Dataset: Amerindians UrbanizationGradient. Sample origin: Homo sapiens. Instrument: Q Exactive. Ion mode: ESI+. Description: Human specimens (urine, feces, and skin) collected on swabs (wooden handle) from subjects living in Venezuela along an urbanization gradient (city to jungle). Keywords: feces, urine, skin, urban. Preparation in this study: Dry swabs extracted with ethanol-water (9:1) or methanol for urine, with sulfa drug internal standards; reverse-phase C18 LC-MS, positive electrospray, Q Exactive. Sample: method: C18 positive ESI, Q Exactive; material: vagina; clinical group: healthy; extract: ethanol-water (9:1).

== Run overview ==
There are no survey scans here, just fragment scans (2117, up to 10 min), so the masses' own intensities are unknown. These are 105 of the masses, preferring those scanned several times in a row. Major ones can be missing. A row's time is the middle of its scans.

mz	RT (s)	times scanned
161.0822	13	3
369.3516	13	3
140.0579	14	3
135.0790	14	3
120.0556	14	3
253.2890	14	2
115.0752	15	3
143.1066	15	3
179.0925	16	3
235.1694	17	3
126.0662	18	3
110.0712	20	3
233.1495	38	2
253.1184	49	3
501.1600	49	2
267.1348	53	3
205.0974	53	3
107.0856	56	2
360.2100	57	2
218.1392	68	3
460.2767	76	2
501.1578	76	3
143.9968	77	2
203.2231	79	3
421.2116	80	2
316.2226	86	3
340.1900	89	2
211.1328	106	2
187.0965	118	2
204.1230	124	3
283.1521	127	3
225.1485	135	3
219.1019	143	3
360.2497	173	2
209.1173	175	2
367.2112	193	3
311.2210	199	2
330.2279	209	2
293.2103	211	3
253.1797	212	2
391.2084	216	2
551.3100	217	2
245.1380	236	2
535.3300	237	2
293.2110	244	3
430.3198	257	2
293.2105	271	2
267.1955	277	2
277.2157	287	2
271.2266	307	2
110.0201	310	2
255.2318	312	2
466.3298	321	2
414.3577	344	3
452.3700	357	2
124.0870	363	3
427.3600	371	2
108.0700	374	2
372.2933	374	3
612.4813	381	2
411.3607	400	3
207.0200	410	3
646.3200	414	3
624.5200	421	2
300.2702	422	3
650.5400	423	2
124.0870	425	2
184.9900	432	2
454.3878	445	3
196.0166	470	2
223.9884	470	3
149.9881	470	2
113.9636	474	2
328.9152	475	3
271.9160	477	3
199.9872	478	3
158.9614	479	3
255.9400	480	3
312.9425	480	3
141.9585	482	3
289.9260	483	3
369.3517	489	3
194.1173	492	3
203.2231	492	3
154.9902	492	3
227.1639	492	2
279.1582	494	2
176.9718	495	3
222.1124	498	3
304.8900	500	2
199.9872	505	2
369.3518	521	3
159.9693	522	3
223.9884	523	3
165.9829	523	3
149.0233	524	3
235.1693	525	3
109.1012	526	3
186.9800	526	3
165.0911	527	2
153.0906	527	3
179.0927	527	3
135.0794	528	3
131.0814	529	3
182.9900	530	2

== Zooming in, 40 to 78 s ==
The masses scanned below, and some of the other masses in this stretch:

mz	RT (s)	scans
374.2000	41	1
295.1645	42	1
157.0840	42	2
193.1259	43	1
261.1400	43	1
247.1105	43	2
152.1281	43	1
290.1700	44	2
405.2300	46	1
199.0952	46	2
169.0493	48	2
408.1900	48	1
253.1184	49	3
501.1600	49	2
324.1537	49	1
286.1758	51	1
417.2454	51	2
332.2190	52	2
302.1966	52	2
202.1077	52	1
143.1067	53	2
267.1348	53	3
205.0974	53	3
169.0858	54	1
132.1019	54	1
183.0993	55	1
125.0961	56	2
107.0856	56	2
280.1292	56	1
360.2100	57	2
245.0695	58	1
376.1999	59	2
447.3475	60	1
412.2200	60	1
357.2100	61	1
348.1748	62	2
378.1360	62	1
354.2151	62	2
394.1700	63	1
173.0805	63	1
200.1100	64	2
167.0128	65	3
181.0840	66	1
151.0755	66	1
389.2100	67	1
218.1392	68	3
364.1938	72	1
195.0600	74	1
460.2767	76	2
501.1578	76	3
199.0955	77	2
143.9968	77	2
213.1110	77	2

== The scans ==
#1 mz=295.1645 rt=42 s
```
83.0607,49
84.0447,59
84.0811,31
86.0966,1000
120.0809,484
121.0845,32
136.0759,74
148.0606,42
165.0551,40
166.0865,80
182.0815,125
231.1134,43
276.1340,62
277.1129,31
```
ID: [M+H]+ of C15H22N2O4; a weak lead is H-Leu-Tyr-OH, CC(C)CC(N)C(=O)NC(Cc1ccc(O)cc1)C(=O)O or something close to it. Estimated probability 0.55. Likely class: Carboxylic acids and derivatives.
Peak formulas, by exact mass: 231.1134: C13H15N2O2+; 182.0815: C9H12NO3+ (loss of C6H11NO); 166.0865: C9H12NO2+ (loss of C6H11NO2); 165.0551: C9H9O3+ (loss of C6H14N2O); 148.0606: C5H10NO4+ (loss of C10H13N); 136.0759: C8H10NO+ (loss of C7H13NO3); 120.0809: C8H10N+ (loss of C7H13NO4); 86.0966: C5H12N+; 84.0447: C4H6NO+; 83.0607: C4H7N2+

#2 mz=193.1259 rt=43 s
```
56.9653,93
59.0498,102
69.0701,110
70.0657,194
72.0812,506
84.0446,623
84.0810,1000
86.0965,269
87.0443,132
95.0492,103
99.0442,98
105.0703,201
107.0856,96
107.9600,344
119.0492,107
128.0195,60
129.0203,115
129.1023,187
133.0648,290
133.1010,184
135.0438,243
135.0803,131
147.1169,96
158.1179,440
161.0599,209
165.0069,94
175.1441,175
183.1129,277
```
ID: Low-mass fragments fit 59.0498 C3H7O+. Formula: undetermined. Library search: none.

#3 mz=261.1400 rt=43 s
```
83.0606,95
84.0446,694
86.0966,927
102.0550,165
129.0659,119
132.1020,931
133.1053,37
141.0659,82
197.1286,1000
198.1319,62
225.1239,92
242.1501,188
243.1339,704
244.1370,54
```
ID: Low-mass fragments fit 141.0659 C6H9N2O2+, 129.0659 C5H9N2O2+, 102.0550 C4H8NO2+, 86.0966 C5H12N+, 84.0446 C4H6NO+, 83.0606 C4H7N2+. Possible markers: 86.0966 (leucine or isoleucine immonium), 84.0446 (glutamate or glutamine fragment). Formula: undetermined. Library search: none.

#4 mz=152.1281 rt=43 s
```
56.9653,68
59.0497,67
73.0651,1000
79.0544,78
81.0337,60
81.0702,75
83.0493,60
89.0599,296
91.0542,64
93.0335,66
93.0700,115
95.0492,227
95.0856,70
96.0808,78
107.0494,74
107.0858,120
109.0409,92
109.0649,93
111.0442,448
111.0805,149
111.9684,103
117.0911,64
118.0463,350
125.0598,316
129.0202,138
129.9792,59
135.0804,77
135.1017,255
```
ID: Tentatively 2-(2-Ethoxyethoxy)ethanol, CCOCCOCCO (C6H14O3, [M+NH4]+). Much of the strong signal is not assigned to this ion.

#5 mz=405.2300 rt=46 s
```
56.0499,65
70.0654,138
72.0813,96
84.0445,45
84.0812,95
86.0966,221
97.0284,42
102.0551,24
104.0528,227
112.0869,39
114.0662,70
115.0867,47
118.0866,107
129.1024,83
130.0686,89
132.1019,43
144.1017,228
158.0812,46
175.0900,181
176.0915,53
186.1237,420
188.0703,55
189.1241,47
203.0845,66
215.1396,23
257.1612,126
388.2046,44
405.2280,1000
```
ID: Precursor loses NH3 to 388.2046. Low-mass fragments fit 118.0866 C5H12NO2+, 115.0867 C5H11N2O+, 112.0869 C5H10N3+, 102.0551 C4H8NO2+, 86.0966 C5H12N+, 84.0812 C5H10N+, 84.0445 C4H6NO+, 72.0813 C4H10N+, 70.0654 C4H8N+, 56.0499 C3H6N+. Possible markers: 86.0966 (leucine or isoleucine immonium), 84.0812 (lysine or pipecolate immonium), 70.0654 (proline immonium). Formula: undetermined. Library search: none.

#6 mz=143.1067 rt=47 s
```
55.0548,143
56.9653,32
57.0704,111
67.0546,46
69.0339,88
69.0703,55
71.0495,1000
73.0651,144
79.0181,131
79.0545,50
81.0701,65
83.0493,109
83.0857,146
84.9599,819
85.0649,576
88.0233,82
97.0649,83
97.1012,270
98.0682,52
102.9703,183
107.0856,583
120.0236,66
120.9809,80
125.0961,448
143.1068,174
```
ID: C8H15O2+; most likely C8H14O2 as [M+H]+. No structure assigned. Estimated probability 0.88.
Peak formulas, by exact mass: 143.1068: precursor; 125.0961: C8H13O+ (loss of H2O); 107.0856: C8H11+ (loss of 2 H2O); 97.1012: C7H13+ (loss of CH2O2); 97.0649: C6H9O+ (loss of C2H6O); 85.0649: C5H9O+ (loss of C3H6O); 83.0857: C6H11+ (loss of C2H4O2); 83.0493: C5H7O+ (loss of C3H8O); 81.0701: C6H9+ (loss of C2H6O2); 79.0545: C6H7+; 73.0651: C4H9O+ (loss of C4H6O); 71.0495: C4H7O+ (loss of C4H8O); 69.0703: C5H9+ (loss of C3H6O2); 69.0339: C4H5O+ (loss of C4H10O); 67.0546: C5H7+ (loss of C3H8O2); 57.0704: C4H9+ (loss of C4H6O2); 55.0548: C4H7+ (loss of C4H8O2)

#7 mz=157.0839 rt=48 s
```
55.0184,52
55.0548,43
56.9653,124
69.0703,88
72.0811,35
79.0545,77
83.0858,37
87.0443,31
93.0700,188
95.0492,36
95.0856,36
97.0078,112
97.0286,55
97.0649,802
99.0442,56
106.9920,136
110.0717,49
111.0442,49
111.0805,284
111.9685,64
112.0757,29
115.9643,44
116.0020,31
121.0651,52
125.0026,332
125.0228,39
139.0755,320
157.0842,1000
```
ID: Elutes with scan 4, and together they fit one molecule, C6H14O3, as [M+NH4]+ there and [M+Na]+ here. So this ion is probably C6H14NaO3+.

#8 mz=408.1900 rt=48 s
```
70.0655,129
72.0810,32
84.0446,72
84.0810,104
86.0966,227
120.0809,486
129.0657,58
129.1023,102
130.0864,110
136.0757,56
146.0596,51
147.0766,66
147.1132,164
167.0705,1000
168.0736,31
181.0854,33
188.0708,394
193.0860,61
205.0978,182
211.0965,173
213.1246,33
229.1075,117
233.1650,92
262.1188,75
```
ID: Low-mass fragments fit 147.0766 C5H11N2O3+, 129.0657 C5H9N2O2+, 120.0809 C8H10N+, 86.0966 C5H12N+, 84.0810 C5H10N+, 84.0446 C4H6NO+, 70.0655 C4H8N+. Possible markers: 120.0809 (phenylalanine immonium), 86.0966 (leucine or isoleucine immonium). Formula: undetermined. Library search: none.

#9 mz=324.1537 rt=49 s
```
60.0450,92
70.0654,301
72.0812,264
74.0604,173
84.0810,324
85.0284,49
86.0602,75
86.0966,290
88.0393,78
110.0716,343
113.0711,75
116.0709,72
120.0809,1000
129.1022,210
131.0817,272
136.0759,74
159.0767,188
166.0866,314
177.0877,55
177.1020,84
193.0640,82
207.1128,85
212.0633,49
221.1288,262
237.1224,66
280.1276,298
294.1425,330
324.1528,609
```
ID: Precursor loses CH2O to 294.1425. Low-mass fragments fit 131.0817 C5H11N2O2+, 120.0809 C8H10N+, 116.0709 C5H10NO2+, 113.0711 C5H9N2O+, 88.0393 C3H6NO2+, 86.0966 C5H12N+, 86.0602 C4H8NO+, 84.0810 C5H10N+, 74.0604 C3H8NO+, 72.0812 C4H10N+, 70.0654 C4H8N+, 60.0450 C2H6NO+. Possible markers: 120.0809 (phenylalanine immonium), 86.0966 (leucine or isoleucine immonium), 84.0810 (lysine or pipecolate immonium). Formula: undetermined. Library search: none.

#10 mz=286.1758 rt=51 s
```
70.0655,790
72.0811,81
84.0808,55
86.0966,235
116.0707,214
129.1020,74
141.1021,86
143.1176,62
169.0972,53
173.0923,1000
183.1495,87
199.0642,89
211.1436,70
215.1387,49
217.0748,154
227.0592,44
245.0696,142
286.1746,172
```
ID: [M+H]+ of C13H23N3O4; a weak lead is Ile-Pro-Gly, CCC(C)C(N)C(=O)N1CCCC1C(=O)NCC(=O)O or something close to it. Estimated probability 0.50. Likely class: Carboxylic acids and derivatives.
Peak formulas, by exact mass: 286.1746: precursor; 215.1387: C10H19N2O3+ (loss of C3H5NO); 211.1436: C11H19N2O2+ (loss of C2H5NO2); 183.1495: C10H19N2O+ (loss of C3H5NO3); 173.0923: C7H13N2O3+ (loss of C6H11NO); 169.0972: C8H13N2O2+ (loss of C5H11NO2); 143.1176: C7H15N2O+ (loss of C6H9NO3); 141.1021: C7H13N2O+ (loss of C6H11NO3); 129.1020: C6H13N2O+ (loss of C7H11NO3); 116.0707: C5H10NO2+ (loss of C8H14N2O2); 86.0966: C5H12N+; 84.0808: C5H10N+; 72.0811: C4H10N+; 70.0655: C4H8N+

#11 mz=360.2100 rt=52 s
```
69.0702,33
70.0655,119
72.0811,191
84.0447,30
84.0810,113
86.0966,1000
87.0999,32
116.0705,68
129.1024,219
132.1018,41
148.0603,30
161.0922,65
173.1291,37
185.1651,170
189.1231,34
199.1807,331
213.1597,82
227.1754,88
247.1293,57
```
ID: Low-mass fragments fit 161.0922 C6H13N2O3+, 116.0705 C5H10NO2+, 86.0966 C5H12N+, 84.0810 C5H10N+, 72.0811 C4H10N+, 70.0655 C4H8N+. Possible markers: 86.0966 (leucine or isoleucine immonium). Formula: undetermined. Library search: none.

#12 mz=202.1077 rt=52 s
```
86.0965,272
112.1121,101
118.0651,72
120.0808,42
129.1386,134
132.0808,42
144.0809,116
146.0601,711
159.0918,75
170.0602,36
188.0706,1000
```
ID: Ion formula C9H16NO4+; adduct and structure open. This scan alone may not settle the call. Much of the strong signal is not assigned to this ion.

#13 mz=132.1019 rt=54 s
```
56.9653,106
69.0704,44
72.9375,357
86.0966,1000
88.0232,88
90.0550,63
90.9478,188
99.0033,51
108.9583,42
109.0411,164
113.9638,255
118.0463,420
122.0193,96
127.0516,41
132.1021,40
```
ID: C6H14NO2+; most likely C6H13NO2 as [M+H]+. No structure assigned. Much of the strong signal is not assigned to this ion.

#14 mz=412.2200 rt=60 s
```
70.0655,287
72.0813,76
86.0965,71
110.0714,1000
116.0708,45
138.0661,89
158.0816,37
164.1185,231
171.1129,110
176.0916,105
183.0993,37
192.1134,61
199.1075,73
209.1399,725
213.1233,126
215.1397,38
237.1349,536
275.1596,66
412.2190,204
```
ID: Precursor loses C8H13NO5 to 209.1399. Low-mass fragments fit 138.0661 C6H8N3O+, 86.0965 C5H12N+, 72.0813 C4H10N+, 70.0655 C4H8N+. Possible markers: 70.0655 (proline immonium). Formula: undetermined. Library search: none.

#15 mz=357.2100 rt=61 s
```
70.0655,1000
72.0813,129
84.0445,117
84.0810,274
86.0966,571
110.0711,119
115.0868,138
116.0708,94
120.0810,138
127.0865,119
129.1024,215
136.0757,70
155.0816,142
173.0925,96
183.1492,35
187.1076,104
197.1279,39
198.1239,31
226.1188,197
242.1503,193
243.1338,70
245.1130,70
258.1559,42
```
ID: Low-mass fragments fit 120.0810 C8H10N+, 116.0708 C5H10NO2+, 115.0868 C5H11N2O+, 110.0711 C5H8N3+, 86.0966 C5H12N+, 84.0810 C5H10N+, 84.0445 C4H6NO+, 72.0813 C4H10N+, 70.0655 C4H8N+. Possible markers: 86.0966 (leucine or isoleucine immonium), 84.0810 (lysine or pipecolate immonium), 70.0655 (proline immonium). Formula: undetermined. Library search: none.

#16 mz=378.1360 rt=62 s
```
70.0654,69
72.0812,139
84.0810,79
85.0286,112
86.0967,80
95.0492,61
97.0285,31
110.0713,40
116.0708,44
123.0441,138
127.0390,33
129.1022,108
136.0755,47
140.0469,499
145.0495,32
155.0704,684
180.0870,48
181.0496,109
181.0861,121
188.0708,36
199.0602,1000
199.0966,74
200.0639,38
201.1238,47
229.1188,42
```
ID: Low-mass fragments fit 86.0967 C5H12N+, 85.0286 C4H5O2+, 84.0810 C5H10N+, 72.0812 C4H10N+, 70.0654 C4H8N+. Formula: undetermined. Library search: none.

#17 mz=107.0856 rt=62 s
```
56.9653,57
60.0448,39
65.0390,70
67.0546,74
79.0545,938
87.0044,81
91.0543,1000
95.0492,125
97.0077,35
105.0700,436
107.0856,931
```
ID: Ion formula C8H11+; adduct and structure open. Estimated probability 1.00.
Peak formulas, by exact mass: 107.0856: precursor; 91.0543: C7H7+ (loss of CH4); 79.0545: C6H7+ (loss of C2H4); 67.0546: C5H7+ (loss of C3H4); 65.0390: C5H5+ (loss of C3H6)
Candidates for C8H12O [M+H-H2O]+, with the chance of each: 2,5-dimethylcyclohexa-2,4-dien-1-ol, CC1=CC=C(C)C(O)C1: 0.07; 1,5-dimethylcyclohexa-2,4-dien-1-ol, CC1=CC=CC(C)(O)C1: 0.06; 1,4-dimethylcyclohexa-2,4-dien-1-ol, CC1=CCC(C)(O)C=C1: 0.05; other: 0.82

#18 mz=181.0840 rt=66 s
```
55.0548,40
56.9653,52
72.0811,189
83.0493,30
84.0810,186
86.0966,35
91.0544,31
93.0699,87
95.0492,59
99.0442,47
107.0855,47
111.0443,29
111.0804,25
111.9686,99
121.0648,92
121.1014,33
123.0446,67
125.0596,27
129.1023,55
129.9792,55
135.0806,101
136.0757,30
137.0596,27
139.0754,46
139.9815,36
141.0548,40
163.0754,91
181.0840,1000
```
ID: Low-mass fragments fit 123.0446 C7H7O2+, 107.0855 C8H11+, 93.0699 C7H9+, 72.0811 C4H10N+, 55.0548 C4H7+. Formula: undetermined. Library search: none.

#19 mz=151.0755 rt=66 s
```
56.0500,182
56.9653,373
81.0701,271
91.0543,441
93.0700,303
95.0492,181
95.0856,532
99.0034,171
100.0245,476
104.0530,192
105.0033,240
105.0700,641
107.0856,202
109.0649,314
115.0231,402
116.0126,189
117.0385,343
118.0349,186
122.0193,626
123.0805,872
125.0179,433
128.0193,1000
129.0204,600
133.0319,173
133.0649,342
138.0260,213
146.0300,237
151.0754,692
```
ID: C9H11O2+; most likely C9H10O2 as [M+H]+. No structure assigned.

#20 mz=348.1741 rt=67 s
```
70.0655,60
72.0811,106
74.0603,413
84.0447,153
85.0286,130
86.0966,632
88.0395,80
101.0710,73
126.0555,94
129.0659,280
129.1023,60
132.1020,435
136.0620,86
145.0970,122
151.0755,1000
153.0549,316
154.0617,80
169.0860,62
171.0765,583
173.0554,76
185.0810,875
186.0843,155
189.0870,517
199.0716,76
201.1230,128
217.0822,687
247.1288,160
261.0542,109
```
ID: Low-mass fragments fit 173.0554 C6H9N2O4+, 145.0970 C6H13N2O2+, 129.0659 C5H9N2O2+, 126.0555 C6H8NO2+, 101.0710 C4H9N2O+, 88.0395 C3H6NO2+, 86.0966 C5H12N+, 85.0286 C4H5O2+, 84.0447 C4H6NO+, 74.0603 C3H8NO+, 72.0811 C4H10N+, 70.0655 C4H8N+. Possible markers: 86.0966 (leucine or isoleucine immonium), 84.0447 (glutamate or glutamine fragment). Formula: undetermined. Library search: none.

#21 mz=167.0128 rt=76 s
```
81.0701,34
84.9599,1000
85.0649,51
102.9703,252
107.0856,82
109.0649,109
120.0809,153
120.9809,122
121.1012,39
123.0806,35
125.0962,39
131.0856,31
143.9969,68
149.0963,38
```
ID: Likely calcium adduct ion: CaC5H7N2O2+. This scan alone may not settle the call. Estimated probability 0.87.

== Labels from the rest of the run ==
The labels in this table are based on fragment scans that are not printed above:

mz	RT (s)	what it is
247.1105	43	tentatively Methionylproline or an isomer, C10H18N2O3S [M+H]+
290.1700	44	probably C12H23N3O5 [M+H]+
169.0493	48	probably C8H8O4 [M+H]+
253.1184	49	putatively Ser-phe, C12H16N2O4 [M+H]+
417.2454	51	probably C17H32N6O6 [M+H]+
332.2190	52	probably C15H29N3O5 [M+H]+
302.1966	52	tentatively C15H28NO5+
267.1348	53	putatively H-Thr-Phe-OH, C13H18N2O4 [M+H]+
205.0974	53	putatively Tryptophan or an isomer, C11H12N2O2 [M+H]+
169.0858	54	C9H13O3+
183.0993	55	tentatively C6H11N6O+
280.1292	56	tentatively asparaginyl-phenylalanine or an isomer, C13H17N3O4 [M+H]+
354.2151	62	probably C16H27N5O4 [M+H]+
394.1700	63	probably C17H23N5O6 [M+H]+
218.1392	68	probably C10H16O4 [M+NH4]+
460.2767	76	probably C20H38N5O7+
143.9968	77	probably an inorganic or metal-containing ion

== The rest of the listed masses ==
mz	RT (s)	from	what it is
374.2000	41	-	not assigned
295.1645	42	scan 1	tentatively H-Leu-Tyr-OH or an isomer, C15H22N2O4 [M+H]+
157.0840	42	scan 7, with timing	probably [M+Na]+ of the molecule that gives 152.1281 (tentatively 2-(2-Ethoxyethoxy)ethanol), usually a lab contaminant
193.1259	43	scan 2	not assigned
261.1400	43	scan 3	not assigned
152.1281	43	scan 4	tentatively 2-(2-Ethoxyethoxy)ethanol, C6H14O3 [M+NH4]+ (the spectrum may be mixed), usually a lab contaminant
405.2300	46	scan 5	not assigned
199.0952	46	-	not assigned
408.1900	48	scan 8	not assigned
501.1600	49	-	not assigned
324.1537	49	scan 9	not assigned
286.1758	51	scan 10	tentatively Ile-Pro-Gly or an isomer, C13H23N3O4 [M+H]+
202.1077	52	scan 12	probably C9H16NO4+ (the spectrum may be mixed)
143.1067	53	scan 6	probably C8H14O2 [M+H]+
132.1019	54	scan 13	probably C6H13NO2 [M+H]+ (the spectrum may be mixed)
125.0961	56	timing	probably [M+H-H2O]+ of the molecule that gives 143.1067 (C8H14O2)
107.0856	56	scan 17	C8H11+
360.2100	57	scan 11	not assigned
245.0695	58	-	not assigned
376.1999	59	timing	probably [M+Na]+ of the molecule that gives 354.2151 (C16H27N5O4)
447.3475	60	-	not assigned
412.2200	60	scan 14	not assigned
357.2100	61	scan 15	not assigned
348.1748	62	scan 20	not assigned
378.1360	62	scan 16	not assigned
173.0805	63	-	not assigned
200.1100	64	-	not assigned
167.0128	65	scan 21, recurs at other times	probably a calcium adduct ion (perhaps background, or a peak's tail)
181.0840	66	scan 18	not assigned
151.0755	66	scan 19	probably C9H10O2 [M+H]+
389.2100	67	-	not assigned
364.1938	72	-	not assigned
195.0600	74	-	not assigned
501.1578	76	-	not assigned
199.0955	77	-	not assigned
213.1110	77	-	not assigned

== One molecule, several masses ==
- At 43 s, 2 masses probably come from one molecule, tentatively 2-(2-Ethoxyethoxy)ethanol (C6H14O3), usually a lab contaminant: 152.1281 [M+NH4]+ and 157.0840 [M+Na]+.
- At 53 s, 2 masses probably come from one molecule, C8H14O2: 143.1067 [M+H]+ and 125.0961 [M+H-H2O]+.
- At 62 s, 2 masses probably come from one molecule, C16H27N5O4: 354.2151 [M+H]+ and 376.1999 [M+Na]+.